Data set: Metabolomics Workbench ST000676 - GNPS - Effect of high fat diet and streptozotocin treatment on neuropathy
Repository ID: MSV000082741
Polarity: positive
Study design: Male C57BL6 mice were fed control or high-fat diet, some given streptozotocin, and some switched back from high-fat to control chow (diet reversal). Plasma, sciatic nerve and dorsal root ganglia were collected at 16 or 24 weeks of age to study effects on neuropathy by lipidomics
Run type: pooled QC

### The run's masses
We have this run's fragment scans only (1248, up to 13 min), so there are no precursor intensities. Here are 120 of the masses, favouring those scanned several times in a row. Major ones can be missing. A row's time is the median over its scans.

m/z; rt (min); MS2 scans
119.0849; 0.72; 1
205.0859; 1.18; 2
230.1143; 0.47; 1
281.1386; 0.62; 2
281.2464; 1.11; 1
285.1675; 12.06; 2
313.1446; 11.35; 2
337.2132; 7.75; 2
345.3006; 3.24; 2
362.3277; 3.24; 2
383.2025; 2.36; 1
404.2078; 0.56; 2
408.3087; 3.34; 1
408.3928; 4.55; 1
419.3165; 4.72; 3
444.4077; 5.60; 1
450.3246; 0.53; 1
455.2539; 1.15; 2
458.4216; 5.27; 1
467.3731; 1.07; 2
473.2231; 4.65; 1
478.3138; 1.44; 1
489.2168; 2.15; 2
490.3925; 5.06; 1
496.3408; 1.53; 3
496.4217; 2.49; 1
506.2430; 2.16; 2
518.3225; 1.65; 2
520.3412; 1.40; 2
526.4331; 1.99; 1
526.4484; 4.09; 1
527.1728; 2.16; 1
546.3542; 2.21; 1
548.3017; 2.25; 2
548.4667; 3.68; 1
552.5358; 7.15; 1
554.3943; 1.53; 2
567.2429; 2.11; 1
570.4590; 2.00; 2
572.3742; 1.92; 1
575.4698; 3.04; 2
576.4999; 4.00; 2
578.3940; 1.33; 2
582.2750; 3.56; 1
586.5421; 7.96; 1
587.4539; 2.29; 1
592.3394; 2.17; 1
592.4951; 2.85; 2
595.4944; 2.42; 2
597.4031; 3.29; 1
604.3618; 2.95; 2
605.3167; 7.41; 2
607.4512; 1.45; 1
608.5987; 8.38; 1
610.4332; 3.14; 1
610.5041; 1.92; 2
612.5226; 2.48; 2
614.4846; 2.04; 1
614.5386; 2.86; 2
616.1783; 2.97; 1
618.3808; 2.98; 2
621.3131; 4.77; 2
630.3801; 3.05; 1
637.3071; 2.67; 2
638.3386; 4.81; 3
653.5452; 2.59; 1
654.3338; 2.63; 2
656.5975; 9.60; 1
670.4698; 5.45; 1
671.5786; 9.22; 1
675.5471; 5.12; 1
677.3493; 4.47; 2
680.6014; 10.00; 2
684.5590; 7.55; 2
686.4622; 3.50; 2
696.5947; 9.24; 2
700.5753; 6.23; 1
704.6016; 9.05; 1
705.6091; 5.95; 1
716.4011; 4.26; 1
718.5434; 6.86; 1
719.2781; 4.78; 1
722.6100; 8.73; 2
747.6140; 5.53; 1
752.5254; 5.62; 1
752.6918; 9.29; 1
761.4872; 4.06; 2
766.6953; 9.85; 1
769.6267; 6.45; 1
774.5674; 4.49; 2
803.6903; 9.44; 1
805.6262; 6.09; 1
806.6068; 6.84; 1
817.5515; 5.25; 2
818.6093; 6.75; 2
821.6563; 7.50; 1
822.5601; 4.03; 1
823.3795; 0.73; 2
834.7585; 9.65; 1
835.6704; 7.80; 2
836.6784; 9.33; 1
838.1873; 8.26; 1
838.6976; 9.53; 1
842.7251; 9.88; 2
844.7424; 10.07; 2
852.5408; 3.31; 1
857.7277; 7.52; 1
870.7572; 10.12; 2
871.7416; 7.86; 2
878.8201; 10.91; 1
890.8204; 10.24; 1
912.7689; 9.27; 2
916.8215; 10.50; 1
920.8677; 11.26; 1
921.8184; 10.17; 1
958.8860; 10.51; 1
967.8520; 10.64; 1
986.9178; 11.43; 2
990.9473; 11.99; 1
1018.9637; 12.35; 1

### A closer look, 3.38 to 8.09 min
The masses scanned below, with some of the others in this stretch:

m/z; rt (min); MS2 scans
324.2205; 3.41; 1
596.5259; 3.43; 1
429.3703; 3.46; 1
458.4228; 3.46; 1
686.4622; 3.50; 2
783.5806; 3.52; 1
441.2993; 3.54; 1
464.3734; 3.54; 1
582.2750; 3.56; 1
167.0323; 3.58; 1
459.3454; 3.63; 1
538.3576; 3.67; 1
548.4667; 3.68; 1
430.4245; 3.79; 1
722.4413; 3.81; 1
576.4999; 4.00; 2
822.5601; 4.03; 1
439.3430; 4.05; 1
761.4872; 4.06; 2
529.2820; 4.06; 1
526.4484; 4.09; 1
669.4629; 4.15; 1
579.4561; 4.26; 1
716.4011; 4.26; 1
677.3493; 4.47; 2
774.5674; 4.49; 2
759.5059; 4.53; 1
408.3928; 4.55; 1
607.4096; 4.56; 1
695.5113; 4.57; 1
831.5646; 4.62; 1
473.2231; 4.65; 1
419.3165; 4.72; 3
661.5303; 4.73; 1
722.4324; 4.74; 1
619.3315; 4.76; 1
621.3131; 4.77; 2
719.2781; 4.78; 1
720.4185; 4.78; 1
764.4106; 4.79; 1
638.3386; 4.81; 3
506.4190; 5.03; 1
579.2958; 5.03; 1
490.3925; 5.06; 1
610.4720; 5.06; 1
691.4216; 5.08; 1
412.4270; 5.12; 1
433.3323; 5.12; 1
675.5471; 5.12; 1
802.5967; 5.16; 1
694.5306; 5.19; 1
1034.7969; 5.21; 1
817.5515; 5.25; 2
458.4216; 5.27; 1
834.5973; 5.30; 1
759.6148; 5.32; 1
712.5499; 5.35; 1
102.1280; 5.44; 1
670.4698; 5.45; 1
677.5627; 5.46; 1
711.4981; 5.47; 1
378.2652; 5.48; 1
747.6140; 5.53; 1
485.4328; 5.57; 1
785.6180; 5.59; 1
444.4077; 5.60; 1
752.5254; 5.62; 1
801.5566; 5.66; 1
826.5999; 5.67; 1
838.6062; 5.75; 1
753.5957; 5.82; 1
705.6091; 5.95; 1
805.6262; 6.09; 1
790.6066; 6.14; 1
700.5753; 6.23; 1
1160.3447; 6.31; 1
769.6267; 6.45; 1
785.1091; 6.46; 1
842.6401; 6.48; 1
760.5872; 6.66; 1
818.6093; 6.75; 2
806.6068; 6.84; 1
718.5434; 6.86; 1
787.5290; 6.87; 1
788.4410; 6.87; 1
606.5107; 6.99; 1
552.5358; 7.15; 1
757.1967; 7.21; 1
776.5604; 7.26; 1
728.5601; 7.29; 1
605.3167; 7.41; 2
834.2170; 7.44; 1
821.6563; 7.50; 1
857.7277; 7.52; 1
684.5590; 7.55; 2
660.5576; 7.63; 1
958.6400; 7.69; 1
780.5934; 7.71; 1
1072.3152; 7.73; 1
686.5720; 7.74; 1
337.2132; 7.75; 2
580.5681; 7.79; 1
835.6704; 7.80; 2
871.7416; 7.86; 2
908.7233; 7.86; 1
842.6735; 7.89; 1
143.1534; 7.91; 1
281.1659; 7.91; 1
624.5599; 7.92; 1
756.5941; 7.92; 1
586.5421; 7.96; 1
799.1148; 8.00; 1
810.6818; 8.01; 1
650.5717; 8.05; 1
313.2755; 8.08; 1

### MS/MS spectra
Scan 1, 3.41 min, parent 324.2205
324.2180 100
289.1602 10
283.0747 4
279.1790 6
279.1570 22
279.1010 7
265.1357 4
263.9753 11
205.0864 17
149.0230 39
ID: Tentative composition C18H30NO4+. A better scan would help confirm this.
Assigned peaks:
- 149.0230 = C8H5O3+
- 279.1570 = C16H23O4+ loss of C2H7N
- 324.2180 = C18H30NO4+ (precursor)

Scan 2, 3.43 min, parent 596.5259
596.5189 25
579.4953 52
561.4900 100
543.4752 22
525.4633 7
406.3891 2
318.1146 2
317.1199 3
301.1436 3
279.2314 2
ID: Tentative composition C36H70NO5+.
Assigned peaks:
- 525.4633 = C36H61O2+
- 543.4752 = C36H63O3+ loss of 2 H2O + NH3
- 561.4900 = C36H65O4+ loss of H2O + NH3
- 579.4953 = C36H67O5+ loss of NH3
- 596.5189 = C36H70NO5+ (precursor)

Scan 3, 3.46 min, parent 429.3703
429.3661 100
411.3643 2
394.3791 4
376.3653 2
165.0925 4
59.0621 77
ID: Tentative composition C24H49N2O4+. This ion alone may not settle the call.

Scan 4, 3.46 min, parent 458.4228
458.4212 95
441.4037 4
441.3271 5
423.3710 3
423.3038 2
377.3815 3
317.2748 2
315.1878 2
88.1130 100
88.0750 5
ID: Ranked ion formulas (unconfirmed): C27H56NO4+, score 0.72. If C27H56NO4+: assigned ions: 88.1130 C5H14N+, 88.0750 C4H10NO+. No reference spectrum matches.

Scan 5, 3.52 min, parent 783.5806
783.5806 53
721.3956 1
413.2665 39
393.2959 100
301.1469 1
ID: C46H80NaO8+; most likely C46H80O8 as [M+Na]+. No structure assigned.
Assigned peaks:
- 393.2959 = C22H42NaO4+
- 783.5806 = C46H80NaO8+ (precursor)

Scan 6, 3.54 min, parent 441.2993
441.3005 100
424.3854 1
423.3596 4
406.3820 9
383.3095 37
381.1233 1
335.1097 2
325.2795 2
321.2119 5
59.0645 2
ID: Tentative composition C23H46KO5+. This ion alone may not settle the call.

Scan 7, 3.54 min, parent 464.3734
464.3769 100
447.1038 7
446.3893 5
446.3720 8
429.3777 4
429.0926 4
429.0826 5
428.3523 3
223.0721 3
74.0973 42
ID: Tentative composition C28H50NO4+. A better scan would help confirm this.
Assigned peaks:
- 74.0973 = C4H12N+
- 428.3523 = C28H46NO2+ loss of 2 H2O
- 464.3769 = C28H50NO4+ (precursor)

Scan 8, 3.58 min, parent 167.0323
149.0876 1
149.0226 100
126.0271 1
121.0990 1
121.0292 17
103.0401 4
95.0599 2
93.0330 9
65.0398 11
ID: C8H7O4+; most likely C8H6O4 as [M+H]+. No structure assigned.
Assigned peaks:
- 93.0330 = C6H5O+ loss of C2H2O3
- 121.0292 = C7H5O2+ loss of CH2O2
- 149.0226 = C8H5O3+ loss of H2O
Candidates for C8H6O4 [M+H]+, with the chance of each:
- Terephthalic acid, O=C(O)c1ccc(C(=O)O)cc1 (0.10)
- 3-(2-formylfuran-3-yl)prop-2-enoic acid, O=Cc1occc1C=CC(=O)O (0.05)
- something else (0.85)

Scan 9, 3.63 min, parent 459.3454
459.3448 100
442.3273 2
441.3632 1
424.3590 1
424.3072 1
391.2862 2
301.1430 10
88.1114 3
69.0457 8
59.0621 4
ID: Losses from the precursor: H2O + NH3 to 424.3072. Fragments with one fitting formula: 88.1114 C5H14N+, 69.0457 C3H5N2+. No formula scored well. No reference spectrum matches.

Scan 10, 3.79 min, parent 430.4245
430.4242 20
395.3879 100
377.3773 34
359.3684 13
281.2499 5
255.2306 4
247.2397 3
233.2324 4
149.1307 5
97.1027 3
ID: C26H56NO3+; most likely C26H52O3 as [M+NH4]+. No structure assigned.
Assigned peaks:
- 359.3684 = C26H47+
- 377.3773 = C26H49O+ loss of 2 H2O + NH3
- 395.3879 = C26H51O2+ loss of H2O + NH3
- 430.4242 = C26H56NO3+ (precursor)
Candidates for C26H52O3 [M+NH4]+, with the chance of each:
- 16-hydroxyhexacosanoic acid, CCCCCCCCCCC(O)CCCCCCCCCCCCCCC(=O)O (0.05)
- 17-hydroxyhexacosanoic acid, CCCCCCCCCC(O)CCCCCCCCCCCCCCCC(=O)O (0.04)
- 15-hydroxyhexacosanoic acid, CCCCCCCCCCCC(O)CCCCCCCCCCCCCC(=O)O (0.04)
- 14-hydroxyhexacosanoic acid, CCCCCCCCCCCCC(O)CCCCCCCCCCCCC(=O)O (0.04)
- 20-hydroxyhexacosanoic acid, CCCCCCC(O)CCCCCCCCCCCCCCCCCCC(=O)O (0.04)
- something else (0.79)

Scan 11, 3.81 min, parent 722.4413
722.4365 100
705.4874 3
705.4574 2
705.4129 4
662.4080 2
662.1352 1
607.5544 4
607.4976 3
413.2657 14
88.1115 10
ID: Losses from the precursor: NH3 to 705.4129. Fragments with one fitting formula: 88.1115 C5H14N+. Ranked ion formulas (unconfirmed): C42H64N3O3S2+, score 0.26; C41H60N3O8+, score 0.16. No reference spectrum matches.

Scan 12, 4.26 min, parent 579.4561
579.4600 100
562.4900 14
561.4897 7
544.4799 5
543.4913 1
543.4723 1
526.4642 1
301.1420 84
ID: Ranked ion formulas (unconfirmed): C35H64O4P+, score 0.11. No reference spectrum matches.

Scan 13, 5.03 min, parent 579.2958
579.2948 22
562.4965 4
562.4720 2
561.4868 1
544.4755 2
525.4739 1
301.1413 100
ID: Tentative composition C32H44NaO8+.

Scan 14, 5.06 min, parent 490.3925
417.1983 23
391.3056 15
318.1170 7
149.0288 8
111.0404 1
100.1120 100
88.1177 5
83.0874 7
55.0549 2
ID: Tentative composition C30H52NO4+. A better scan would help confirm this.
Assigned peaks:
- 100.1120 = C6H14N+
- 391.3056 = C24H41NO3+•

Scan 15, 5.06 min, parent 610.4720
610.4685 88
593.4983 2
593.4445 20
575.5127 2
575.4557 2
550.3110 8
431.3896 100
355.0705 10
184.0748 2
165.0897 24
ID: Tentatively Cc1c(C)c2c(c(C)c1OC1OC(CO)C(O)C(O)C1O)CCC(C)(CCCC(C)CCCC(C)CCCC(C)C)O2 or a related isomer (C35H60O7, [M+NH4]+). Likely class: Prenol lipids.
Assigned peaks:
- 165.0897 = C10H13O2+
- 431.3896 = C29H51O2+
- 593.4445 = C35H61O7+ loss of NH3
- 610.4685 = C35H64NO7+ (precursor)

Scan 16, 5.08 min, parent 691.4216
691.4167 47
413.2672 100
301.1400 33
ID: Ion formula C40H60NaO8+; adduct and structure open. A better scan would help confirm this.
Assigned peaks:
- 301.1400 = C16H22NaO4+
- 691.4167 = C40H60NaO8+ (precursor)

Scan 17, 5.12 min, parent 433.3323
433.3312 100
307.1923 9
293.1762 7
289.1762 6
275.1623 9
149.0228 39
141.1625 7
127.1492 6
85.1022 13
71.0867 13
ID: C27H45O4+; most likely C27H44O4 as [M+H]+. No structure assigned.
Assigned peaks:
- 71.0867 = C5H11+
- 85.1022 = C6H13+
- 127.1492 = C9H19+
- 141.1625 = C10H21+
- 149.0228 = C8H5O3+
- 275.1623 = C17H23O3+
- 293.1762 = C17H25O4+
- 307.1923 = C18H27O4+
- 433.3312 = C27H45O4+ (precursor)

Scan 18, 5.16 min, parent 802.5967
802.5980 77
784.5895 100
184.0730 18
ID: Probably PC 36:2;O, C44H84NO9P, as [M+H]+. A better scan would help confirm this.
Assigned peaks:
- 184.0730 = C5H15NO4P+
- 784.5895 = C44H83NO8P+ loss of H2O
- 802.5980 = C44H85NO9P+ (precursor)

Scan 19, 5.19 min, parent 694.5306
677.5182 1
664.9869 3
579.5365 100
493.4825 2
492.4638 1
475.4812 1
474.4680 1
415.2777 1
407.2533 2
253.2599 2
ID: Likely inorganic or metal-containing ion.

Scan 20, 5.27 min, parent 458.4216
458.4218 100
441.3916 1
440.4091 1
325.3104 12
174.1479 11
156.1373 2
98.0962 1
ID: Tentative composition C27H56NO4+. A better scan would help confirm this.
Assigned peaks:
- 98.0962 = C6H12N+
- 156.1373 = C9H18NO+
- 174.1479 = C9H20NO2+
- 325.3104 = C21H41O2+
- 440.4091 = C27H54NO3+ loss of H2O
- 441.3916 = C27H53O4+ loss of NH3
- 458.4218 = C27H56NO4+ (precursor)

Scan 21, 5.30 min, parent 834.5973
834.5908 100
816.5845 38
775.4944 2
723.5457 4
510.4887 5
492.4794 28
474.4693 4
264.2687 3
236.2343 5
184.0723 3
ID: A weak lead: Hex2Cer 32:1;O2, C44H83NO13, [M+H]+.
Assigned peaks:
- 264.2687 = C18H34N+
- 474.4693 = C32H60NO+
- 492.4794 = C32H62NO2+
- 510.4887 = C32H64NO3+
- 816.5845 = C44H82NO12+ loss of H2O
- 834.5908 = C44H84NO13+ (precursor)

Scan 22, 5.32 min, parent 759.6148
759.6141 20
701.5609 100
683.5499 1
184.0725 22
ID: Tentative composition C44H85N2NaO4P+. A better scan would help confirm this.
Assigned peaks:
- 701.5609 = C42H79NaO4P+ loss of C2H6N2
- 759.6141 = C44H85N2NaO4P+ (precursor)

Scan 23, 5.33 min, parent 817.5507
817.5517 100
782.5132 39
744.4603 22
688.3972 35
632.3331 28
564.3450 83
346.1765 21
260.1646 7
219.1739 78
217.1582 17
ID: C48H73N4O7+; most likely C48H69N3O7 as [M+NH4]+. No structure assigned.
Assigned peaks:
- 217.1582 = C15H21O+
- 219.1739 = C15H23O+
- 260.1646 = C16H22NO2+
- 346.1765 = C18H24N3O4+
- 564.3450 = C33H46N3O5+
- 632.3331 = C36H46N3O7+
- 688.3972 = C40H54N3O7+
- 744.4603 = C44H62N3O7+ loss of C4H11N
- 782.5132 = C48H68N3O6+ loss of H2O + NH3
- 817.5517 = C48H73N4O7+ (precursor)
Candidates for C48H69N3O7 [M+NH4]+, with the chance of each:
- CC(C)(C)c1cc(Cn2c(=O)n(Cc3cc(C(C)(C)C)c(O)c(C(C)(C)C)c3)c(=O)n(C(O)c3cc(C(C)(C)C)c(O)c(C(C)(C)C)c3)c2=O)cc(C(C)(C)C)c1O (in silico) (0.12)
- CC(C)(C)c1cc(Cn2c(=O)n(Cc3cc(C(C)(C)C)c(O)c(C(C)(C)C)c3)c(=O)n(Cc3cc(C(C)(C)C)c(O)c(C(C)(C)CO)c3)c2=O)cc(C(C)(C)C)c1O (in silico) (0.04)
- something else (0.84)

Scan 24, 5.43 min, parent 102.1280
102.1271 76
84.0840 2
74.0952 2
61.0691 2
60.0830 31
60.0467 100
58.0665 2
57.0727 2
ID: Tentative composition C6H16N+. Much of the strong signal is not assigned to this ion.

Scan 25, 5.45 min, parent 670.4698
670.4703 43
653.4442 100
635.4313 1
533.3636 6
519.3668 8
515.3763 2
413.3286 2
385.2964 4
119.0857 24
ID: C40H64NO7+; most likely C40H60O7 as [M+NH4]+. No structure assigned.
Assigned peaks:
- 119.0857 = C9H11+
- 385.2964 = C22H41O5+
- 519.3668 = C31H51O6+
- 653.4442 = C40H61O7+ loss of NH3
- 670.4703 = C40H64NO7+ (precursor)

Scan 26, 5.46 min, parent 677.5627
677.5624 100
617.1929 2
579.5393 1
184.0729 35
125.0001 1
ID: A weak lead: SM 32:0;O2, C37H77N2O6P, [M+H]+.
Assigned peaks:
- 184.0729 = C5H15NO4P+
- 677.5624 = C37H78N2O6P+ (precursor)

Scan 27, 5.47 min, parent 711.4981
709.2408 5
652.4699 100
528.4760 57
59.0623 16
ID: Tentative composition C42H67N2O7+. This ion alone may not settle the call.
Assigned peaks:
- 528.4760 = C35H62NO2+
- 652.4699 = C41H64O6+•

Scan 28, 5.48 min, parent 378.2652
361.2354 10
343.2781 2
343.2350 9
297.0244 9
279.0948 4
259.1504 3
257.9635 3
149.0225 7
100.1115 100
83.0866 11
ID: C22H36NO4+; most likely C22H35NO4 as [M+H]+. No structure assigned.
Assigned peaks:
- 83.0866 = C6H11+
- 100.1115 = C6H14N+
- 149.0225 = C8H5O3+
- 361.2354 = C22H33O4+ loss of NH3

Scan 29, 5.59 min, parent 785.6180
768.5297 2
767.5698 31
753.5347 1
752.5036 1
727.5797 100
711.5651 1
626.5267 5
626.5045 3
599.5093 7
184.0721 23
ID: Tentative composition C44H86N2O7P+.
Assigned peaks:
- 184.0721 = C5H15NO4P+
- 626.5267 = C37H73NO4P+
- 727.5797 = C41H80N2O6P+ loss of C3H6O

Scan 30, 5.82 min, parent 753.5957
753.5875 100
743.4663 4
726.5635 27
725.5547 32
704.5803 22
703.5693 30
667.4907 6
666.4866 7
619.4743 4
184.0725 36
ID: A weak lead: SM 38:4;O2, C43H81N2O6P, [M+H]+.
Assigned peaks:
- 184.0725 = C5H15NO4P+
- 666.4866 = C38H69NO6P+ loss of C5H13N
- 667.4907 = C38H70NO6P+•
- 703.5693 = C39H80N2O6P+ loss of C4H2
- 725.5547 = C41H78N2O6P+ loss of C2H4
- 726.5635 = C41H79N2O6P+•
- 753.5875 = C43H82N2O6P+ (precursor)

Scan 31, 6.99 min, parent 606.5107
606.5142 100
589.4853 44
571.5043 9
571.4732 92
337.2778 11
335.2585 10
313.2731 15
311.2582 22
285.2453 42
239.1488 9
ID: The ion is best explained as C37H68NO5+.
Assigned peaks:
- 285.2453 = C20H31N+•
- 311.2582 = C19H35O3+
- 313.2731 = C19H37O3+
- 335.2585 = C21H35O3+
- 571.4732 = C37H63O4+ loss of H2O + NH3
- 589.4853 = C37H65O5+ loss of NH3
- 606.5142 = C37H68NO5+ (precursor)

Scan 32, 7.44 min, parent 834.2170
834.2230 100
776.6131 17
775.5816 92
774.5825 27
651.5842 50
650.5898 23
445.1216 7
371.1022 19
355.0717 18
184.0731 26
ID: Likely siloxane background ion. A better scan would help confirm this.

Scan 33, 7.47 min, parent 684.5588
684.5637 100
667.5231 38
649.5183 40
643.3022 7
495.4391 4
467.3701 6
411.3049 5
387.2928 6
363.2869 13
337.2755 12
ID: Formula only (level 4): ion C43H74NO5+; adduct uncertain.
Assigned peaks:
- 363.2869 = C23H39O3+
- 467.3701 = C28H51O5+
- 495.4391 = C31H59O4+
- 649.5183 = C43H69O4+ loss of H2O + NH3

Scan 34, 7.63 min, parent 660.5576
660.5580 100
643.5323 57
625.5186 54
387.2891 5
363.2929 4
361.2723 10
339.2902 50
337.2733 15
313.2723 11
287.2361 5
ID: Lipid: DG 38:5 (C41H70O5, [M+NH4]+).
Assigned peaks:
- 287.2361 = C20H31O+
- 313.2723 = C19H37O3+
- 337.2733 = C21H37O3+
- 339.2902 = C21H39O3+
- 361.2723 = C23H37O3+
- 387.2891 = C25H39O3+
- 625.5186 = C41H69O4+ loss of H2O + NH3
- 643.5323 = C41H71O5+ loss of NH3
- 660.5580 = C41H74NO5+ (precursor)

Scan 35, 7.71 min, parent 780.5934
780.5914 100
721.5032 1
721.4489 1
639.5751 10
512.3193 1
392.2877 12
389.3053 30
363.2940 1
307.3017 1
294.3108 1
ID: Ion formula C45H83NO7P+; adduct and structure open.
Assigned peaks:
- 389.3053 = C25H41O3+
- 639.5751 = C43H75O3+
- 780.5914 = C45H83NO7P+ (precursor)

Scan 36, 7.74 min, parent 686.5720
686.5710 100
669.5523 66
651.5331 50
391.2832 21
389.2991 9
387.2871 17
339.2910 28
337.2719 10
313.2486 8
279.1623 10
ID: DG 40:6, C43H72O5, [M+NH4]+; diacylglycerol by its class-specific fragments. Only the total of carbons and double bonds is known.
Assigned peaks:
- 279.1623 = C19H21NO+•
- 337.2719 = C21H37O3+
- 339.2910 = C21H39O3+
- 387.2871 = C25H39O3+
- 391.2832 = C24H39O4+
- 651.5331 = C43H71O4+ loss of H2O + NH3
- 686.5710 = C43H76NO5+ (precursor)

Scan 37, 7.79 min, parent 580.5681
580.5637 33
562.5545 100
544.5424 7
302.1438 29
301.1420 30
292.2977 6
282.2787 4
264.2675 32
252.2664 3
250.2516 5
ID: Lipid: Cer 18:1;O2/19:0 (C37H73NO3, [M+H]+). Double-bond positions are not determined.
Assigned peaks:
- 250.2516 = C17H32N+
- 264.2675 = C18H34N+
- 282.2787 = C18H36NO+
- 292.2977 = C20H38N+
- 544.5424 = C37H70NO+ loss of 2 H2O
- 562.5545 = C37H72NO2+ loss of H2O
- 580.5637 = C37H74NO3+ (precursor)

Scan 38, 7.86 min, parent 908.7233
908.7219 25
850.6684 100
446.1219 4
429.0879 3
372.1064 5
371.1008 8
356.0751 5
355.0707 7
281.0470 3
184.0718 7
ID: Tentative composition C51H99NNaO10+. This ion alone may not settle the call.
Assigned peaks:
- 850.6684 = C48H93NNaO9+ loss of C3H6O
- 908.7219 = C51H99NNaO10+ (precursor)

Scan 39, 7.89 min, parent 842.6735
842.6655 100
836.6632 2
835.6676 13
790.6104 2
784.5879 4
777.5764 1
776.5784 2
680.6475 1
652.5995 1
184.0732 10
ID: Tentative composition C48H93NO8P+.
Assigned peaks:
- 184.0732 = C5H15NO4P+
- 784.5879 = C44H83NO8P+ loss of C4H10
- 790.6104 = C47H85NO6P+
- 842.6655 = C48H93NO8P+ (precursor)

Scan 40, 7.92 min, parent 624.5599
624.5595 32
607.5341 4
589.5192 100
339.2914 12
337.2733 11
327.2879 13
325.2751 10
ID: C38H74NO5+; most likely C38H70O5 as [M+NH4]+. No structure assigned. Likely class: Glycerolipids.
Assigned peaks:
- 325.2751 = C20H37O3+
- 327.2879 = C20H39O3+
- 337.2733 = C21H37O3+
- 589.5192 = C38H69O4+ loss of H2O + NH3
- 624.5595 = C38H74NO5+ (precursor)

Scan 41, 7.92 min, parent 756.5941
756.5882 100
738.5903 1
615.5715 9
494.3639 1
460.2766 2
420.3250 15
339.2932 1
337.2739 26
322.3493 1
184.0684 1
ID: C43H83NO7P+; most likely C43H82NO7P as [M+H]+. No structure assigned.
Assigned peaks:
- 337.2739 = C21H37O3+
- 420.3250 = C22H47NO4P+
- 615.5715 = C41H75O3+
- 756.5882 = C43H83NO7P+ (precursor)

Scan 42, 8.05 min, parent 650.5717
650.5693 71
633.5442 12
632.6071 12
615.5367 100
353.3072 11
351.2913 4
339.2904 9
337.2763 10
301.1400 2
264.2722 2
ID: C40H76NO5+; most likely C40H72O5 as [M+NH4]+. No structure assigned.
Assigned peaks:
- 337.2763 = C24H35N+•
- 339.2904 = C21H39O3+
- 615.5367 = C40H71O4+ loss of H2O + NH3
- 633.5442 = C40H73O5+ loss of NH3
- 650.5693 = C40H76NO5+ (precursor)

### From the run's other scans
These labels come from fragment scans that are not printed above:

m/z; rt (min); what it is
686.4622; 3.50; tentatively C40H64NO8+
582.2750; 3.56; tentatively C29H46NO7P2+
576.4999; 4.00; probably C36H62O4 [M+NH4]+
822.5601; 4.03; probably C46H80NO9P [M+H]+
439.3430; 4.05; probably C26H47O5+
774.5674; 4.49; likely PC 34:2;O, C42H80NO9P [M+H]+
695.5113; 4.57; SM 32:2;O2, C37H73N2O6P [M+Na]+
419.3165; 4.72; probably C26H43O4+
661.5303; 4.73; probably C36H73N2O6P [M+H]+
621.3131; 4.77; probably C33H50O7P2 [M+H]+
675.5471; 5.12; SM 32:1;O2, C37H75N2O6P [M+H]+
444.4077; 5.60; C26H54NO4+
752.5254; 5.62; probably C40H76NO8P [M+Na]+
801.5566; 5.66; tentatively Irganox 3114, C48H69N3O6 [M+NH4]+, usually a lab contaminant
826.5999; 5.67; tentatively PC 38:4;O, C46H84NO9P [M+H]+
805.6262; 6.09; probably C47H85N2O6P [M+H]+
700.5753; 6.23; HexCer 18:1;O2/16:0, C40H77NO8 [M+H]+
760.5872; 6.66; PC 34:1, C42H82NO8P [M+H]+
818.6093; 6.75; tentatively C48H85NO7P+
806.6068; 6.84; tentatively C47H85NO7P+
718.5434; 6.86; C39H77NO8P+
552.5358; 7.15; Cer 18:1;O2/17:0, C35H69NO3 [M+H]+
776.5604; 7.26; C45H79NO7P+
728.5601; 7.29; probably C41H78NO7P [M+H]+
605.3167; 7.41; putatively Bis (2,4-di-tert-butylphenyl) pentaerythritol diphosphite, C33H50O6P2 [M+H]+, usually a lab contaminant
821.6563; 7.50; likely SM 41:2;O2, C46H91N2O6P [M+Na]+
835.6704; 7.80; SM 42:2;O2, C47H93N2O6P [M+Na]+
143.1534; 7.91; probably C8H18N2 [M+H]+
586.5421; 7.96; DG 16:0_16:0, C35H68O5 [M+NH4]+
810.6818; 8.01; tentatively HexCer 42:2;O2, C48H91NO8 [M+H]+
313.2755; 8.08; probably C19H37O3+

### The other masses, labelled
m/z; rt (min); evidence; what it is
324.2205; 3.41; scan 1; tentatively C18H30NO4+
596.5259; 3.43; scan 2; tentatively C36H70NO5+
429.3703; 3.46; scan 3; tentatively C24H49N2O4+
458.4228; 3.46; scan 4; unknown
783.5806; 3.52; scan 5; probably C46H80O8 [M+Na]+
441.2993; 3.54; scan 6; tentatively C23H46KO5+
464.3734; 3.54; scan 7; tentatively C28H50NO4+
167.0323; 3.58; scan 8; probably C8H6O4 [M+H]+
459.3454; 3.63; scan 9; unknown
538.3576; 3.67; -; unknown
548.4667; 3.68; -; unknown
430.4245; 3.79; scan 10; probably C26H52O3 [M+NH4]+
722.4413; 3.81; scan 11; unknown
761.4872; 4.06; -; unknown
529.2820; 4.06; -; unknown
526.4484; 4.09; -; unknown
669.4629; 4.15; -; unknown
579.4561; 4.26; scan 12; unknown
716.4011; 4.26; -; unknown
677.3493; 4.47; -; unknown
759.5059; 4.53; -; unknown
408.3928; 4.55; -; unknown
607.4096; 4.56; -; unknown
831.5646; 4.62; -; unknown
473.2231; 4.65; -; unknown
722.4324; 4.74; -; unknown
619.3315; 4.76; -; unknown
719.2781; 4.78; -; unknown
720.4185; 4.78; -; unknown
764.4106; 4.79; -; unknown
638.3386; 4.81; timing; probably [M+NH4]+ of the molecule that gives 621.3131 (C33H50O7P2)
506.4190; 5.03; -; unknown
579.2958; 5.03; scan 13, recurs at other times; tentatively C32H44NaO8+ (perhaps background, or a peak's tail)
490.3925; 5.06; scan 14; tentatively C30H52NO4+
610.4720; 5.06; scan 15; tentatively Cc1c(C)c2c(c(C)c1OC1OC(CO)C(O)C(O)C1O)CCC(C)(CCCC(C)CCCC(C)CCCC(C)C)O2 or an isomer, C35H60O7 [M+NH4]+
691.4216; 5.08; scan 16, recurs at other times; probably C40H60NaO8+ (perhaps background, or a peak's tail)
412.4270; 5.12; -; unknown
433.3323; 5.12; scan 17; probably C27H44O4 [M+H]+
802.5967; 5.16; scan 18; likely PC 36:2;O, C44H84NO9P [M+H]+
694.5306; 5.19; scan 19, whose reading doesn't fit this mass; unknown
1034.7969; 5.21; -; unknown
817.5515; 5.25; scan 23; probably C48H69N3O7 [M+NH4]+
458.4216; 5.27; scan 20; tentatively C27H56NO4+
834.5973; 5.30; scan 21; tentatively Hex2Cer 32:1;O2, C44H83NO13 [M+H]+
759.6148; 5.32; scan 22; tentatively C44H85N2NaO4P+
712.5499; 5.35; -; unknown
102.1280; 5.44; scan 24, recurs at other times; tentatively C6H16N+ (the spectrum may be mixed) (perhaps background, or a peak's tail)
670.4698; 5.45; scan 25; probably C40H60O7 [M+NH4]+
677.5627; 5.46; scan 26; tentatively SM 32:0;O2, C37H77N2O6P [M+H]+
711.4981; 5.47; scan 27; tentatively C42H67N2O7+
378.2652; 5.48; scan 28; probably C22H35NO4 [M+H]+
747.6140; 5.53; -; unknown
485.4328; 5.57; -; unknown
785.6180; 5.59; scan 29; tentatively C44H86N2O7P+
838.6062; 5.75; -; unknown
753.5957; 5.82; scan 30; tentatively SM 38:4;O2, C43H81N2O6P [M+H]+
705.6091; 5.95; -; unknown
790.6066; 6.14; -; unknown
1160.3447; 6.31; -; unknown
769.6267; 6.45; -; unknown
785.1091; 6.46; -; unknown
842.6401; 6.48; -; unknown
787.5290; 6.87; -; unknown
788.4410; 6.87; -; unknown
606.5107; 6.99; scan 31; C37H68NO5+
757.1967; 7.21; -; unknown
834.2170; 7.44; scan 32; probably a siloxane background ion
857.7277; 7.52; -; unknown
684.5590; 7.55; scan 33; C43H74NO5+
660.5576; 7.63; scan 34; DG 38:5, C41H70O5 [M+NH4]+
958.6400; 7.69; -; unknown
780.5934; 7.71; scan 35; C45H83NO7P+
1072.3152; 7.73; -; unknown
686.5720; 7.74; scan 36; DG 40:6, C43H72O5 [M+NH4]+
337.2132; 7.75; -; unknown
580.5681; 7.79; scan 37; Cer 18:1;O2/19:0, C37H73NO3 [M+H]+
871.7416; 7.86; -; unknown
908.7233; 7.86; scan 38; tentatively C51H99NNaO10+
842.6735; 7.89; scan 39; tentatively C48H93NO8P+
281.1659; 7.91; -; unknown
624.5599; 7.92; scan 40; probably C38H70O5 [M+NH4]+
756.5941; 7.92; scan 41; probably C43H82NO7P [M+H]+
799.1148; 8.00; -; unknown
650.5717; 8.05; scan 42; probably C40H72O5 [M+NH4]+

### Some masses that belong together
- At 4.77 min, 2 masses probably come from one molecule, C33H50O7P2: 621.3131 [M+H]+ and 638.3386 [M+NH4]+.